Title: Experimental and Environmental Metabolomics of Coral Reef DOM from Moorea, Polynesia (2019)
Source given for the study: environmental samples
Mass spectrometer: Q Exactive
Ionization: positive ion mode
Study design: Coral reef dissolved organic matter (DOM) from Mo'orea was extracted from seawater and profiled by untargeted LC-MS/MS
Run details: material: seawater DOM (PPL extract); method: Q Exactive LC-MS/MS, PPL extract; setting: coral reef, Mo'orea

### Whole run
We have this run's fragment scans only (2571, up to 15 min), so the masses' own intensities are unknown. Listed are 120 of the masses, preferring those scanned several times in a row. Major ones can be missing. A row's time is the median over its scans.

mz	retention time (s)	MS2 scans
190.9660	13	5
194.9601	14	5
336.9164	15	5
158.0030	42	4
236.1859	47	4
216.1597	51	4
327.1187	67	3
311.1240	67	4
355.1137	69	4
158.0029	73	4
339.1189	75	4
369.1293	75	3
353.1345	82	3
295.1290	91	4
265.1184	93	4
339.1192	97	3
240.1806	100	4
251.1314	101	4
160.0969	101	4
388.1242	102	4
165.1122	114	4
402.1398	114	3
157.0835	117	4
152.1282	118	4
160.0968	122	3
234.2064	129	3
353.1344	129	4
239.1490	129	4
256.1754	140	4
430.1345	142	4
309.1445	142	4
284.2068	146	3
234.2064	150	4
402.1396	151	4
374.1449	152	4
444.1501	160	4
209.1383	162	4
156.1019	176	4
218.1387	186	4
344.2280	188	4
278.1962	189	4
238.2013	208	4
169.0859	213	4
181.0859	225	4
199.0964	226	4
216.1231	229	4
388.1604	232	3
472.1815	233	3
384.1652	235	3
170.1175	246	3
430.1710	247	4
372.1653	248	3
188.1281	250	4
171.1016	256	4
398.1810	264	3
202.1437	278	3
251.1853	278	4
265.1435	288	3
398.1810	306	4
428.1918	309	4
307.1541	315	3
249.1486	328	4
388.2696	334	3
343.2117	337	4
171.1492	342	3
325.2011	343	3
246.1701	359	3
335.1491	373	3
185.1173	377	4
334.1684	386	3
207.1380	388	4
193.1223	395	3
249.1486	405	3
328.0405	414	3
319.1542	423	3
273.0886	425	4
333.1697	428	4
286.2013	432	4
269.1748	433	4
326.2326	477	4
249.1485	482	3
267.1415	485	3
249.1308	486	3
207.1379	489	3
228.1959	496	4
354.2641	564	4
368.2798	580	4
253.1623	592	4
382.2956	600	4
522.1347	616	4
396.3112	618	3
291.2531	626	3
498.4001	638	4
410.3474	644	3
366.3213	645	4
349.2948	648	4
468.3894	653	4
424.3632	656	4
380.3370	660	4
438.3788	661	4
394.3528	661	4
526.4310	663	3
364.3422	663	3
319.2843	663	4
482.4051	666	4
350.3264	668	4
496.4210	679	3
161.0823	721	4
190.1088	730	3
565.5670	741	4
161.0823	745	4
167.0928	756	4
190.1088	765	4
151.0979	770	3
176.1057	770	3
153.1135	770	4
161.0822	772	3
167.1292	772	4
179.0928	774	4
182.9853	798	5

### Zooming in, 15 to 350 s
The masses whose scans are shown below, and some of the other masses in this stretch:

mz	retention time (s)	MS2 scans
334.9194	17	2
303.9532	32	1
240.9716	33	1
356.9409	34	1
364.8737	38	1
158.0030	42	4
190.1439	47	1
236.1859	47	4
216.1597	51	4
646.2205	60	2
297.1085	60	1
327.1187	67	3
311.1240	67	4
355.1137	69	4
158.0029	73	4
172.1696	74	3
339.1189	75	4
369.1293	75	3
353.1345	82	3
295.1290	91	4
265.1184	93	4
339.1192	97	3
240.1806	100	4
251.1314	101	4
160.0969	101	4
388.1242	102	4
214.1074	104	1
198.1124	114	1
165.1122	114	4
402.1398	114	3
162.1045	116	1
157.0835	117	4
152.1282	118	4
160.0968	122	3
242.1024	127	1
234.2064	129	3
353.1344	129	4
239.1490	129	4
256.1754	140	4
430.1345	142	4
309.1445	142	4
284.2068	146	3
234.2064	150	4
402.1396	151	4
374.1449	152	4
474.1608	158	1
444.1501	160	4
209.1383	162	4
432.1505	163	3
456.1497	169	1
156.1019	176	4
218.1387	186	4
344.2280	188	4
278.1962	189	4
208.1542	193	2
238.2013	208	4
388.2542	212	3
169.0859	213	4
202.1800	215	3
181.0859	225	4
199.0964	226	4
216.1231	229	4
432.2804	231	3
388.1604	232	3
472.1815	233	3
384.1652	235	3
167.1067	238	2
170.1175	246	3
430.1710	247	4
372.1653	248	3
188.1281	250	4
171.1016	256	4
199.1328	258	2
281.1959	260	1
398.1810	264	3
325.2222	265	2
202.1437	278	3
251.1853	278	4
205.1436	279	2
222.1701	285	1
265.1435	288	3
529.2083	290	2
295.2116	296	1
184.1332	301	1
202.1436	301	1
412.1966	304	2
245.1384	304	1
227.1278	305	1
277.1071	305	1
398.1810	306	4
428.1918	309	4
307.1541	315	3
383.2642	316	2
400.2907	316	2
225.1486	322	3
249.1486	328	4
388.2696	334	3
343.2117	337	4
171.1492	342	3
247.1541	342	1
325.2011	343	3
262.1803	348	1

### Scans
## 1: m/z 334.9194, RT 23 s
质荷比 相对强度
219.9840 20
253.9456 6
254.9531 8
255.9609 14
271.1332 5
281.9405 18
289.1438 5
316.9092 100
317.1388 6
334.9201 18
Ion C13H7Cl4O2+, likely [M+H]+ of C13H6Cl4O2; structure open.
Annotated peaks:
  219.9840 C12H6Cl2+•
  254.9531 C12H6Cl3+ (CHClO2 lost)
  255.9609 C12H7Cl3+•
  281.9405 C13H5Cl3O+•
  316.9092 C13H5Cl4O+ (H2O lost)
  334.9201 precursor

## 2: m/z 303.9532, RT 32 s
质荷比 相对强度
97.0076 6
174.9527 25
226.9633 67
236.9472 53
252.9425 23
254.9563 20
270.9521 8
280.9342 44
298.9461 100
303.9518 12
Reads as inorganic or metal-containing ion.

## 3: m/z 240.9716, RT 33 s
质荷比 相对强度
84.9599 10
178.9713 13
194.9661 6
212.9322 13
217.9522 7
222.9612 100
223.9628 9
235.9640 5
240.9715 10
Reads as inorganic or metal-containing ion.

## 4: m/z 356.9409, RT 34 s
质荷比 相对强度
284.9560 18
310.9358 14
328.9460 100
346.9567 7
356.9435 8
Reads as inorganic or metal-containing ion.

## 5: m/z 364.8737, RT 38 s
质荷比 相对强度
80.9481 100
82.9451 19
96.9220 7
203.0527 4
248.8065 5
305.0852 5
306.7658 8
Reads as inorganic or metal-containing ion.

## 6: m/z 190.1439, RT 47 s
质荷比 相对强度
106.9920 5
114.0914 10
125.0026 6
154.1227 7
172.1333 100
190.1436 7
Ion C9H20NO3+, likely [M+H]+ of C9H19NO3; structure open.
Annotated peaks:
  114.0914 C6H12NO+ (C3H8O2 lost)
  154.1227 C9H16NO+ (2 H2O lost)
  172.1333 C9H18NO2+ (H2O lost)
  190.1436 precursor

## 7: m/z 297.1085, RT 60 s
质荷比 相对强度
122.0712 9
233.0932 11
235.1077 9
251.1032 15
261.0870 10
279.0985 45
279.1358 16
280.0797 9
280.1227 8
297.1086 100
The ion is C13H17N2O6+.
Annotated peaks:
  235.1077 C12H15N2O3+ (CH2O3 lost)
  251.1032 C12H15N2O4+ (CH2O2 lost)
  261.0870 C13H13N2O4+ (2 H2O lost)
  279.0985 C13H15N2O5+ (H2O lost)
  297.1086 precursor

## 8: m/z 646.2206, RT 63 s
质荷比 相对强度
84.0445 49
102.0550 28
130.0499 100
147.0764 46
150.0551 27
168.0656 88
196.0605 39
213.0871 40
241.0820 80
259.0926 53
Ion C25H36N5O15+, likely [M+H]+ of C25H35N5O15; structure open.
Annotated peaks:
  84.0445 C4H6NO+
  102.0550 C4H8NO2+
  130.0499 C5H8NO3+
  147.0764 C5H11N2O3+
  150.0551 C8H8NO2+
  168.0656 C8H10NO3+
  196.0605 C9H10NO4+
  213.0871 C9H13N2O4+
  241.0820 C10H13N2O5+
  259.0926 C10H15N2O6+

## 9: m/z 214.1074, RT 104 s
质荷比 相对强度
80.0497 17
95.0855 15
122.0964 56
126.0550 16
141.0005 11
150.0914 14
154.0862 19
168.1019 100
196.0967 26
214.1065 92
[M+H]+ of C10H15NO4. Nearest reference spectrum kainic acid, C=C(C)C1CNC(C(=O)O)C1CC(=O)O; the fit is partial, so an isomer is as likely.
Annotated peaks:
  80.0497 C5H6N+ (C5H10O4 lost)
  95.0855 C7H11+ (C3H5NO4 lost)
  122.0964 C8H12N+ (C2H4O4 lost)
  126.0550 C6H8NO2+ (C4H8O2 lost)
  150.0914 C9H12NO+ (CH2O2 + H2O lost)
  154.0862 C8H12NO2+ (C2H4O2 lost)
  168.1019 C9H14NO2+ (CH2O2 lost)
  196.0967 C10H14NO3+ (H2O lost)
  214.1065 precursor

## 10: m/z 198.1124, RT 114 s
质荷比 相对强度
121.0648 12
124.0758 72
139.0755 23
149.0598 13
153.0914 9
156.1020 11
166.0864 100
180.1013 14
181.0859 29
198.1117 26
The ion is C10H16NO3+.
Annotated peaks:
  121.0648 C8H9O+ (C2H7NO2 lost)
  124.0758 C7H10NO+ (C3H6O2 lost)
  139.0755 C8H11O2+ (C2H5NO lost)
  149.0598 C9H9O2+
  153.0914 C9H13O2+ (CH3NO lost)
  156.1020 C8H14NO2+ (C2H2O lost)
  166.0864 C9H12NO2+ (CH4O lost)
  180.1013 C10H14NO2+ (H2O lost)
  181.0859 C10H13O3+ (NH3 lost)
  198.1117 precursor

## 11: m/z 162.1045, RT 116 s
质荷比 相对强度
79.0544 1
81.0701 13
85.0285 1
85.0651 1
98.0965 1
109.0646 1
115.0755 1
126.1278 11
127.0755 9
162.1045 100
Ion C8H17ClN+, likely [M+H]+ of C8H16ClN; structure open.
Annotated peaks:
  81.0701 C6H9+
  98.0965 C6H12N+ (C2H5Cl lost)
  126.1278 C8H16N+ (HCl lost)
  162.1045 precursor
Structure candidates for C8H16ClN [M+H]+, most likely first:
  2-chloro-N-ethylcyclohexan-1-amine, CCNC1CCCCC1Cl, p=0.14
  2-chloro-N,N-dimethylcyclohexan-1-amine, CN(C)C1CCCCC1Cl, p=0.03
  something else, p=0.83

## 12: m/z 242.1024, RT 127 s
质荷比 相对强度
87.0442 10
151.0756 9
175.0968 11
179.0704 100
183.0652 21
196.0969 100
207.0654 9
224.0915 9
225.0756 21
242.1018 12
Ion C11H16NO5+, likely [M+H]+ of C11H15NO5; structure open.
Annotated peaks:
  87.0442 C4H7O2+ (C7H9NO3 lost)
  151.0756 C9H11O2+ (C2H5NO3 lost)
  175.0968 C8H15O4+ (C3HNO lost)
  179.0704 C10H11O3+ (CH5NO2 lost)
  183.0652 C9H11O4+ (C2H5NO lost)
  196.0969 C10H14NO3+ (CH2O2 lost)
  207.0654 C11H11O4+ (H2O + NH3 lost)
  224.0915 C11H14NO4+ (H2O lost)
  225.0756 C11H13O5+ (NH3 lost)
  242.1018 precursor

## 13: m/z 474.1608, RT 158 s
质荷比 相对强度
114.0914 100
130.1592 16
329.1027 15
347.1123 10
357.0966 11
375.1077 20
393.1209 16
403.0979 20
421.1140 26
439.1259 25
The ion is C20H28NO12+.
Annotated peaks:
  329.1027 C18H17O6+
  347.1123 C18H19O7+
  357.0966 C19H17O7+
  375.1077 C19H19O8+
  421.1140 C20H21O10+ (2 H2O + NH3 lost)

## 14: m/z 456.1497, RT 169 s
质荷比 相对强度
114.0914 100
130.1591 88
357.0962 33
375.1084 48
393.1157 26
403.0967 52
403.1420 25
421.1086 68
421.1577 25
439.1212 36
The ion is C20H26NO11+.
Annotated peaks:
  357.0962 C19H17O7+
  375.1084 C19H19O8+

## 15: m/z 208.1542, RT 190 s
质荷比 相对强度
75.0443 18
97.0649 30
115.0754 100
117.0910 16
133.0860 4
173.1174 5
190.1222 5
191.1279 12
Ion C9H22NO4+, likely [M+NH4]+ of C9H18O4; structure open.
Annotated peaks:
  75.0443 C3H7O2+ (C6H15NO2 lost)
  97.0649 C6H9O+
  115.0754 C6H11O2+
  117.0910 C6H13O2+ (C3H9NO2 lost)
  133.0860 C6H13O3+ (C3H9NO lost)
  173.1174 C9H17O3+ (H2O + NH3 lost)
  191.1279 C9H19O4+ (NH3 lost)

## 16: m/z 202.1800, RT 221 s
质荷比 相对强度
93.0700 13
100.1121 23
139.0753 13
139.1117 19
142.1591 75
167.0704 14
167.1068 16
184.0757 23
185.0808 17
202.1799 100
Mass differences fit C2H4O2 to 142.1591. By mass alone: 142.1591 C9H20N+, 100.1121 C6H14N+.

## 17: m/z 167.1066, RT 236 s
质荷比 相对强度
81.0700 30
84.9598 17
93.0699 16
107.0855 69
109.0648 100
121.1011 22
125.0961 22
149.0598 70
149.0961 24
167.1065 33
Ion C10H15O2+, likely [M+H]+ of C10H14O2; structure open.
Annotated peaks:
  81.0700 C6H9+ (C4H6O2 lost)
  93.0699 C7H9+ (C3H6O2 lost)
  107.0855 C8H11+ (C2H4O2 lost)
  109.0648 C7H9O+ (C3H6O lost)
  125.0961 C8H13O+ (C2H2O lost)
  149.0961 C10H13O+ (H2O lost)
  167.1065 precursor

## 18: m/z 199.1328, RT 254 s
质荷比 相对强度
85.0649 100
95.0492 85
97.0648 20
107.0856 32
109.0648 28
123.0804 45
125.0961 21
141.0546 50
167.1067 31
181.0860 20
Ion C11H19O3+, likely [M+H]+ of C11H18O3; structure open.
Annotated peaks:
  85.0649 C5H9O+ (C6H10O2 lost)
  95.0492 C6H7O+ (C5H12O2 lost)
  97.0648 C6H9O+ (C5H10O2 lost)
  107.0856 C8H11+ (C3H8O3 lost)
  109.0648 C7H9O+ (C4H10O2 lost)
  123.0804 C8H11O+ (C3H8O2 lost)
  125.0961 C8H13O+ (C3H6O2 lost)
  141.0546 C7H9O3+ (C4H10 lost)
  167.1067 C10H15O2+ (CH4O lost)

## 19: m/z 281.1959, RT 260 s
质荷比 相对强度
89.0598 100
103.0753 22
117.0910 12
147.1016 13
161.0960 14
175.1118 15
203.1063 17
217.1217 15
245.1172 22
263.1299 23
Best ion formula, uncertain: C13H29O6+.
Annotated peaks:
  89.0598 C4H9O2+ (C9H20O4 lost)
  103.0753 C5H11O2+ (C8H18O4 lost)
  117.0910 C6H13O2+ (C7H16O4 lost)
  147.1016 C7H15O3+ (C6H14O3 lost)

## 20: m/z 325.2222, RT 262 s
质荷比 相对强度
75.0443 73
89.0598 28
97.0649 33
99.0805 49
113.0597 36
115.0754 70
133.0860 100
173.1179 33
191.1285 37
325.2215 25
Ion C15H33O7+, likely [M+H]+ of C15H32O7; structure open.
Annotated peaks:
  75.0443 C3H7O2+
  89.0598 C4H9O2+
  97.0649 C6H9O+
  99.0805 C6H11O+
  113.0597 C6H9O2+
  115.0754 C6H11O2+
  133.0860 C6H13O3+ (C9H20O4 lost)
  173.1179 C9H17O3+
  191.1285 C9H19O4+ (C6H14O3 lost)
  325.2215 precursor

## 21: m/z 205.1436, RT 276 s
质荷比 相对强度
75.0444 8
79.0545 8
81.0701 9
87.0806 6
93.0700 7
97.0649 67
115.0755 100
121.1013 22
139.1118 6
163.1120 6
Ion C10H21O4+, likely [M+H]+ of C10H20O4; structure open.
Annotated peaks:
  75.0444 C3H7O2+ (C7H14O2 lost)
  79.0545 C6H7+
  81.0701 C6H9+
  87.0806 C5H11O+ (C5H10O3 lost)
  93.0700 C7H9+
  97.0649 C6H9O+
  115.0755 C6H11O2+ (C4H10O2 lost)
  139.1118 C9H15O+

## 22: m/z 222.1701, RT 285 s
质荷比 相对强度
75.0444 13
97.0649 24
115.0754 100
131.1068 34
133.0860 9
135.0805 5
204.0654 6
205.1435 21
Ion C10H24NO4+, likely [M+NH4]+ of C10H20O4; structure open.
Annotated peaks:
  75.0444 C3H7O2+ (C7H17NO2 lost)
  97.0649 C6H9O+
  115.0754 C6H11O2+
  131.1068 C7H15O2+ (C3H9NO2 lost)
  133.0860 C6H13O3+ (C4H11NO lost)
  205.1435 C10H21O4+ (NH3 lost)

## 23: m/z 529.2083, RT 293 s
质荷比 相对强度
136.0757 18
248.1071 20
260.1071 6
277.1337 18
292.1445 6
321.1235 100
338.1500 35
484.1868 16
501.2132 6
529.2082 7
Ion C29H29N4O6+, likely [M+H]+ of C29H28N4O6; structure open.
Annotated peaks:
  136.0757 C8H10NO+
  248.1071 C17H14NO+
  260.1071 C18H14NO+
  277.1337 C18H17N2O+
  292.1445 C18H18N3O+
  321.1235 C19H17N2O3+
  338.1500 C19H20N3O3+ (C10H9NO3 lost)
  484.1868 C28H26N3O5+ (CH3NO lost)
  501.2132 C28H29N4O5+ (CO lost)
  529.2082 precursor
Structure candidates for C29H28N4O6 [M+H]+, most likely first:
  NC1Cc2ccc(O)c(c2)-c2ccc3[nH]cc(c3c2)CC(C(=O)O)NC(=O)C(Cc2ccc(O)cc2)NC1=O (in silico), p=0.07
  NC1Cc2ccc(O)c(c2)-n2cc(c3ccccc32)CC(C(=O)O)NC(=O)C(Cc2ccc(O)cc2)NC1=O, p=0.05
  something else, p=0.88

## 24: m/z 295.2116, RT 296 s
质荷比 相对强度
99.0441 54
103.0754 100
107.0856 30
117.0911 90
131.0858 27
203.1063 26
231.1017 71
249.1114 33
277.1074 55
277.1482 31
Ion C14H31O6+, likely [M+H]+ of C14H30O6; structure open.
Annotated peaks:
  99.0441 C5H7O2+
  103.0754 C5H11O2+ (C9H20O4 lost)
  107.0856 C8H11+
  117.0911 C6H13O2+ (C8H18O4 lost)
  131.0858 C10H11+

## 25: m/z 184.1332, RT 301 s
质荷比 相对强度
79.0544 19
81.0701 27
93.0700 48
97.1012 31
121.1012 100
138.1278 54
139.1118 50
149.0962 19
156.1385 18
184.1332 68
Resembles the [M+H-H2O]+ spectrum of Sebacic acid (O=C(O)CCCCCCCCC(=O)O, m/z 185.1172); the precursor differs by +HN -O. Ion formula C10H18NO2+. Treat the relationship as a lead only.
Annotated peaks:
  79.0544 C6H7+ (C4H11NO2 lost)
  81.0701 C6H9+ (C4H9NO2 lost)
  93.0700 C7H9+ (C3H9NO2 lost)
  97.1012 C7H13+ (C3H5NO2 lost)
  138.1278 C9H16N+ (CH2O2 lost)
  139.1118 C9H15O+ (CH3NO lost)
  149.0962 C10H13O+ (H2O + NH3 lost)
  156.1385 C9H18NO+ (CO lost)
  184.1332 precursor

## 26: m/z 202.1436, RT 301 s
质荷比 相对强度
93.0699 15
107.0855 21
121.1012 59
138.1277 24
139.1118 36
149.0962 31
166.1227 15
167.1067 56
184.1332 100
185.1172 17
Tentatively 10-amino-10-oxodecanoic acid, NC(=O)CCCCCCCCC(=O)O (C10H19NO3, [M+H]+).
Annotated peaks:
  93.0699 C7H9+
  107.0855 C8H11+
  138.1277 C9H16N+ (CH2O2 + H2O lost)
  139.1118 C9H15O+ (CH5NO2 lost)
  149.0962 C10H13O+ (2 H2O + NH3 lost)
  166.1227 C10H16NO+ (2 H2O lost)
  167.1067 C10H15O2+ (H2O + NH3 lost)
  184.1332 C10H18NO2+ (H2O lost)
  185.1172 C10H17O3+ (NH3 lost)
Structure candidates for C10H19NO3 [M+H]+, most likely first:
  10-amino-10-oxodecanoic acid, NC(=O)CCCCCCCCC(=O)O, p=0.61
  8-amino-3,6-dimethyl-8-oxooctanoic acid, CC(CCC(C)CC(=O)O)CC(N)=O, p=0.08
  something else, p=0.31

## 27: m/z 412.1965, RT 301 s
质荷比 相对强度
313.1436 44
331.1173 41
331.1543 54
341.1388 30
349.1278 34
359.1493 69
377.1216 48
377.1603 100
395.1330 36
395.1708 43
Ion C20H30NO8+, likely [M+NH4]+ of C20H26O8; structure open.
Annotated peaks:
  313.1436 C19H21O4+
  331.1173 C18H19O6+
  331.1543 C19H23O5+
  341.1388 C20H21O5+
  349.1278 C18H21O7+
  359.1493 C20H23O6+ (2 H2O + NH3 lost)
  377.1603 C20H25O7+ (H2O + NH3 lost)
  395.1708 C20H27O8+ (NH3 lost)

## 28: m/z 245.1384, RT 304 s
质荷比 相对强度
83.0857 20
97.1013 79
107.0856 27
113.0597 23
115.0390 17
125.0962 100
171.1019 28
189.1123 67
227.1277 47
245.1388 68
The ion is C12H21O5+.
Annotated peaks:
  83.0857 C6H11+ (C6H10O5 lost)
  97.1013 C7H13+ (C5H8O5 lost)
  107.0856 C8H11+ (C4H10O5 lost)
  113.0597 C6H9O2+ (C6H12O3 lost)
  115.0390 C5H7O3+ (C7H14O2 lost)
  125.0962 C8H13O+ (C4H8O4 lost)
  171.1019 C9H15O3+ (C3H6O2 lost)
  189.1123 C9H17O4+ (C3H4O lost)
  227.1277 C12H19O4+ (H2O lost)
  245.1388 precursor

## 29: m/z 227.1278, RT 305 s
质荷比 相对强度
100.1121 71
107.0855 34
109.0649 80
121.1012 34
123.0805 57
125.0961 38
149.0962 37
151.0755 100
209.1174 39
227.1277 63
The ion is C12H19O4+.
Annotated peaks:
  107.0855 C8H11+ (C4H8O4 lost)
  109.0649 C7H9O+ (C5H10O3 lost)
  123.0805 C8H11O+ (C4H8O3 lost)
  125.0961 C8H13O+ (C4H6O3 lost)
  149.0962 C10H13O+ (C2H6O3 lost)
  151.0755 C9H11O2+ (C3H8O2 lost)
  209.1174 C12H17O3+ (H2O lost)
  227.1277 precursor

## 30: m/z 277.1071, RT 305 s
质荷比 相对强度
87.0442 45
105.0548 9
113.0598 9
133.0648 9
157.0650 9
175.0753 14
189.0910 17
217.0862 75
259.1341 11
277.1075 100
The ion is C15H17O5+.
Annotated peaks:
  87.0442 C4H7O2+ (C11H10O3 lost)
  105.0548 C4H9O3+ (C11H8O2 lost)
  113.0598 C6H9O2+ (C9H8O3 lost)
  133.0648 C9H9O+ (C6H8O4 lost)
  157.0650 C11H9O+ (C4H8O4 lost)
  175.0753 C11H11O2+ (C4H6O3 lost)
  189.0910 C12H13O2+ (C3H4O3 lost)
  217.0862 C13H13O3+ (C2H4O2 lost)
  277.1075 precursor

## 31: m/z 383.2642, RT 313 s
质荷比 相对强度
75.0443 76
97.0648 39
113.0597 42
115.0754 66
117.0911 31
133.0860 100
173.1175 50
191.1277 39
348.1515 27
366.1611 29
Tentatively CC(O)COC(C)COCC(COCC(C)OC(C)CO)OCC(C)O or a related isomer (C18H38O8, [M+H]+).
Annotated peaks:
  75.0443 C3H7O2+
  97.0648 C6H9O+
  113.0597 C6H9O2+
  115.0754 C6H11O2+
  117.0911 C6H13O2+
  133.0860 C6H13O3+
  173.1175 C9H17O3+
  191.1277 C9H19O4+ (C9H20O4 lost)

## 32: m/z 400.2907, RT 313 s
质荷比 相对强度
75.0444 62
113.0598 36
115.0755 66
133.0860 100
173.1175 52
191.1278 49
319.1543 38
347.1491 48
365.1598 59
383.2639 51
Elutes with scan 31, and together they fit one molecule, C18H38O8, as [M+H]+ there and [M+NH4]+ here. Tentatively CC(O)COC(C)COCC(COCC(C)OC(C)CO)OCC(C)O or a related isomer (C18H38O8, [M+NH4]+).
Annotated peaks:
  75.0444 C3H7O2+
  113.0598 C6H9O2+
  115.0755 C6H11O2+
  133.0860 C6H13O3+
  173.1175 C9H17O3+
  191.1278 C9H19O4+
  383.2639 C18H39O8+ (NH3 lost)

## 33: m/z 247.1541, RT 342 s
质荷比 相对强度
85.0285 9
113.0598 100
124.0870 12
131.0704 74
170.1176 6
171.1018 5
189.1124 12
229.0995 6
Ion C12H23O5+, likely [M+H]+ of C12H22O5; structure open.
Annotated peaks:
  85.0285 C4H5O2+ (C8H18O3 lost)
  113.0598 C6H9O2+ (C6H14O3 lost)
  131.0704 C6H11O3+ (C6H12O2 lost)
  171.1018 C9H15O3+ (C3H8O2 lost)
  189.1124 C9H17O4+ (C3H6O lost)

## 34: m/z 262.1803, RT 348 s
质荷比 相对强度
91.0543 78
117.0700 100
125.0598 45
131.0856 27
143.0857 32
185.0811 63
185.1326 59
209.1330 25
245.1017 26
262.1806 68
The ion is C16H24NO2+.
Annotated peaks:
  91.0543 C7H7+ (C9H17NO2 lost)
  117.0700 C9H9+ (C7H15NO2 lost)
  125.0598 C7H9O2+ (C9H15N lost)
  131.0856 C10H11+ (C6H13NO2 lost)
  143.0857 C11H11+ (C5H13NO2 lost)
  185.1326 C14H17+ (C2H7NO2 lost)
  209.1330 C16H17+ (2 H2O + NH3 lost)
  262.1806 precursor

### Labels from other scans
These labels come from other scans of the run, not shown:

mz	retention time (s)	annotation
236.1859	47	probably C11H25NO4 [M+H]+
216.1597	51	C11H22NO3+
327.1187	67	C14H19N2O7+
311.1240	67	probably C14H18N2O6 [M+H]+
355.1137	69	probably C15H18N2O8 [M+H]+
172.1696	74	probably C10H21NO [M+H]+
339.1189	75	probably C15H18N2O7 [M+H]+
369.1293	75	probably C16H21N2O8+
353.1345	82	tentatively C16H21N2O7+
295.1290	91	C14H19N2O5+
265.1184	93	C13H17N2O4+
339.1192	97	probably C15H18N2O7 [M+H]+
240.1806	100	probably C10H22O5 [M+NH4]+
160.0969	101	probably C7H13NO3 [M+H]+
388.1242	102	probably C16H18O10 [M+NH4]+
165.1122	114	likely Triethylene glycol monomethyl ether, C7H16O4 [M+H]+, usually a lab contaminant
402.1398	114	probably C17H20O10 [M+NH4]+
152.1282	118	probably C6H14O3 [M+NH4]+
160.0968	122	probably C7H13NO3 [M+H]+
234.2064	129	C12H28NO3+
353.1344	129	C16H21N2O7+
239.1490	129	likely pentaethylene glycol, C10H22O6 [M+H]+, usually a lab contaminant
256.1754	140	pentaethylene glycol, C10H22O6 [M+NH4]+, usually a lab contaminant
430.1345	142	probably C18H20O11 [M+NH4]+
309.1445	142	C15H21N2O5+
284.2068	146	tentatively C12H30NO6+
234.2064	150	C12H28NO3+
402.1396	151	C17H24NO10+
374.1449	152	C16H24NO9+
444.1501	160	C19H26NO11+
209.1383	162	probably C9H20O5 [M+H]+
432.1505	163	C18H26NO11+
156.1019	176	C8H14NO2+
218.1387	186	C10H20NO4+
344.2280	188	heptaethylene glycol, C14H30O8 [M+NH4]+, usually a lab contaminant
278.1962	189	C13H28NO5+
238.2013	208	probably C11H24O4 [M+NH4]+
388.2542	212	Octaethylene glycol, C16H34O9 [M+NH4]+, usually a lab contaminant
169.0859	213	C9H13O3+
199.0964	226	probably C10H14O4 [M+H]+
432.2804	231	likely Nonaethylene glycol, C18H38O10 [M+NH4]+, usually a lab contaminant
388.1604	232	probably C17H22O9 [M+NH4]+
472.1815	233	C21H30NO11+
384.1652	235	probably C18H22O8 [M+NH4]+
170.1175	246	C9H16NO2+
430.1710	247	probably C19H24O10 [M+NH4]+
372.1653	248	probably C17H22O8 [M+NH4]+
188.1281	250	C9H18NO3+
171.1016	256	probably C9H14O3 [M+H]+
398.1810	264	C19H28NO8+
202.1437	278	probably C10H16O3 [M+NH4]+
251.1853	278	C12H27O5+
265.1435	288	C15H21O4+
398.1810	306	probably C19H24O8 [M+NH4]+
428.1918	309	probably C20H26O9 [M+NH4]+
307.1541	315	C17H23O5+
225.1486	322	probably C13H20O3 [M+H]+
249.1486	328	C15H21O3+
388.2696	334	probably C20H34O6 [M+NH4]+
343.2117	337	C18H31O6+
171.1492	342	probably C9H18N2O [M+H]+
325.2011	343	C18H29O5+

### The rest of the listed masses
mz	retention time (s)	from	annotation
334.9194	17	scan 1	probably C13H6Cl4O2 [M+H]+
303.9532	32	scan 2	probably an inorganic or metal-containing ion
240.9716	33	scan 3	probably an inorganic or metal-containing ion
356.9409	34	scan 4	probably an inorganic or metal-containing ion
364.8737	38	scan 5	probably an inorganic or metal-containing ion
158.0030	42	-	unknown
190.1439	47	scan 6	probably C9H19NO3 [M+H]+
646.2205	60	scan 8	probably C25H35N5O15 [M+H]+
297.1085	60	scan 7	C13H17N2O6+
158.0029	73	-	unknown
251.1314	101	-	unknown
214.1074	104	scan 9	tentatively kainic acid or an isomer, C10H15NO4 [M+H]+
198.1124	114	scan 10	C10H16NO3+
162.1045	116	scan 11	probably C8H16ClN [M+H]+
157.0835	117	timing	probably [M+Na]+ of the molecule that gives 152.1282 (C6H14O3)
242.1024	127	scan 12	probably C11H15NO5 [M+H]+
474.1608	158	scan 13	C20H28NO12+
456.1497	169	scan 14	C20H26NO11+
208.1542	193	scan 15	probably C9H18O4 [M+NH4]+
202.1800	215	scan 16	unknown
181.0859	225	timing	probably [M+H-H2O]+ of the molecule that gives 199.0964 (C10H14O4)
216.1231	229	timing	probably [M+NH4]+ of the molecule that gives 199.0964 (C10H14O4)
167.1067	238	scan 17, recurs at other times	probably C10H14O2 [M+H]+ (perhaps background, or a peak's tail)
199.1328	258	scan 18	probably C11H18O3 [M+H]+
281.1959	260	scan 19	tentatively C13H29O6+
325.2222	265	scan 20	probably C15H32O7 [M+H]+
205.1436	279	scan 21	probably C10H20O4 [M+H]+
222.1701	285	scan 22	probably C10H20O4 [M+NH4]+
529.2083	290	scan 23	probably C29H28N4O6 [M+H]+
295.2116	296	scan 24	probably C14H30O6 [M+H]+
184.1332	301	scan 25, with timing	probably [M+H-H2O]+ of the molecule that gives 202.1436 (tentatively 10-amino-10-oxodecanoic acid)
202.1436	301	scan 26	tentatively 10-amino-10-oxodecanoic acid, C10H19NO3 [M+H]+
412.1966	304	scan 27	probably C20H26O8 [M+NH4]+
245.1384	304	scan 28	C12H21O5+
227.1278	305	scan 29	C12H19O4+
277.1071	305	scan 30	C15H17O5+
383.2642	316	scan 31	tentatively CC(O)COC(C)COCC(COCC(C)OC(C)CO)OCC(C)O or an isomer, C18H38O8 [M+H]+, usually a lab contaminant
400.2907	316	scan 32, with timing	probably [M+NH4]+ of the molecule that gives 383.2642 (tentatively CC(O)COC(C)COCC(COCC(C)OC(C)CO)OCC(C)O or an isomer), usually a lab contaminant
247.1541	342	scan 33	probably C12H22O5 [M+H]+
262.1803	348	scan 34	C16H24NO2+

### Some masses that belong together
- At 118 s, 2 masses probably come from one molecule, C6H14O3: 152.1282 [M+NH4]+ and 157.0835 [M+Na]+.
- At 226 s, 3 masses probably come from one molecule, C10H14O4: 199.0964 [M+H]+, 216.1231 [M+NH4]+ and 181.0859 [M+H-H2O]+.
- At 301 s, 2 masses probably come from one molecule, tentatively 10-amino-10-oxodecanoic acid (C10H19NO3): 202.1436 [M+H]+ and 184.1332 [M+H-H2O]+.
- At 316 s, 2 masses probably come from one molecule, tentatively CC(O)COC(C)COCC(COCC(C)OC(C)CO)OCC(C)O or an isomer (C18H38O8), usually a lab contaminant: 383.2642 [M+H]+ and 400.2907 [M+NH4]+.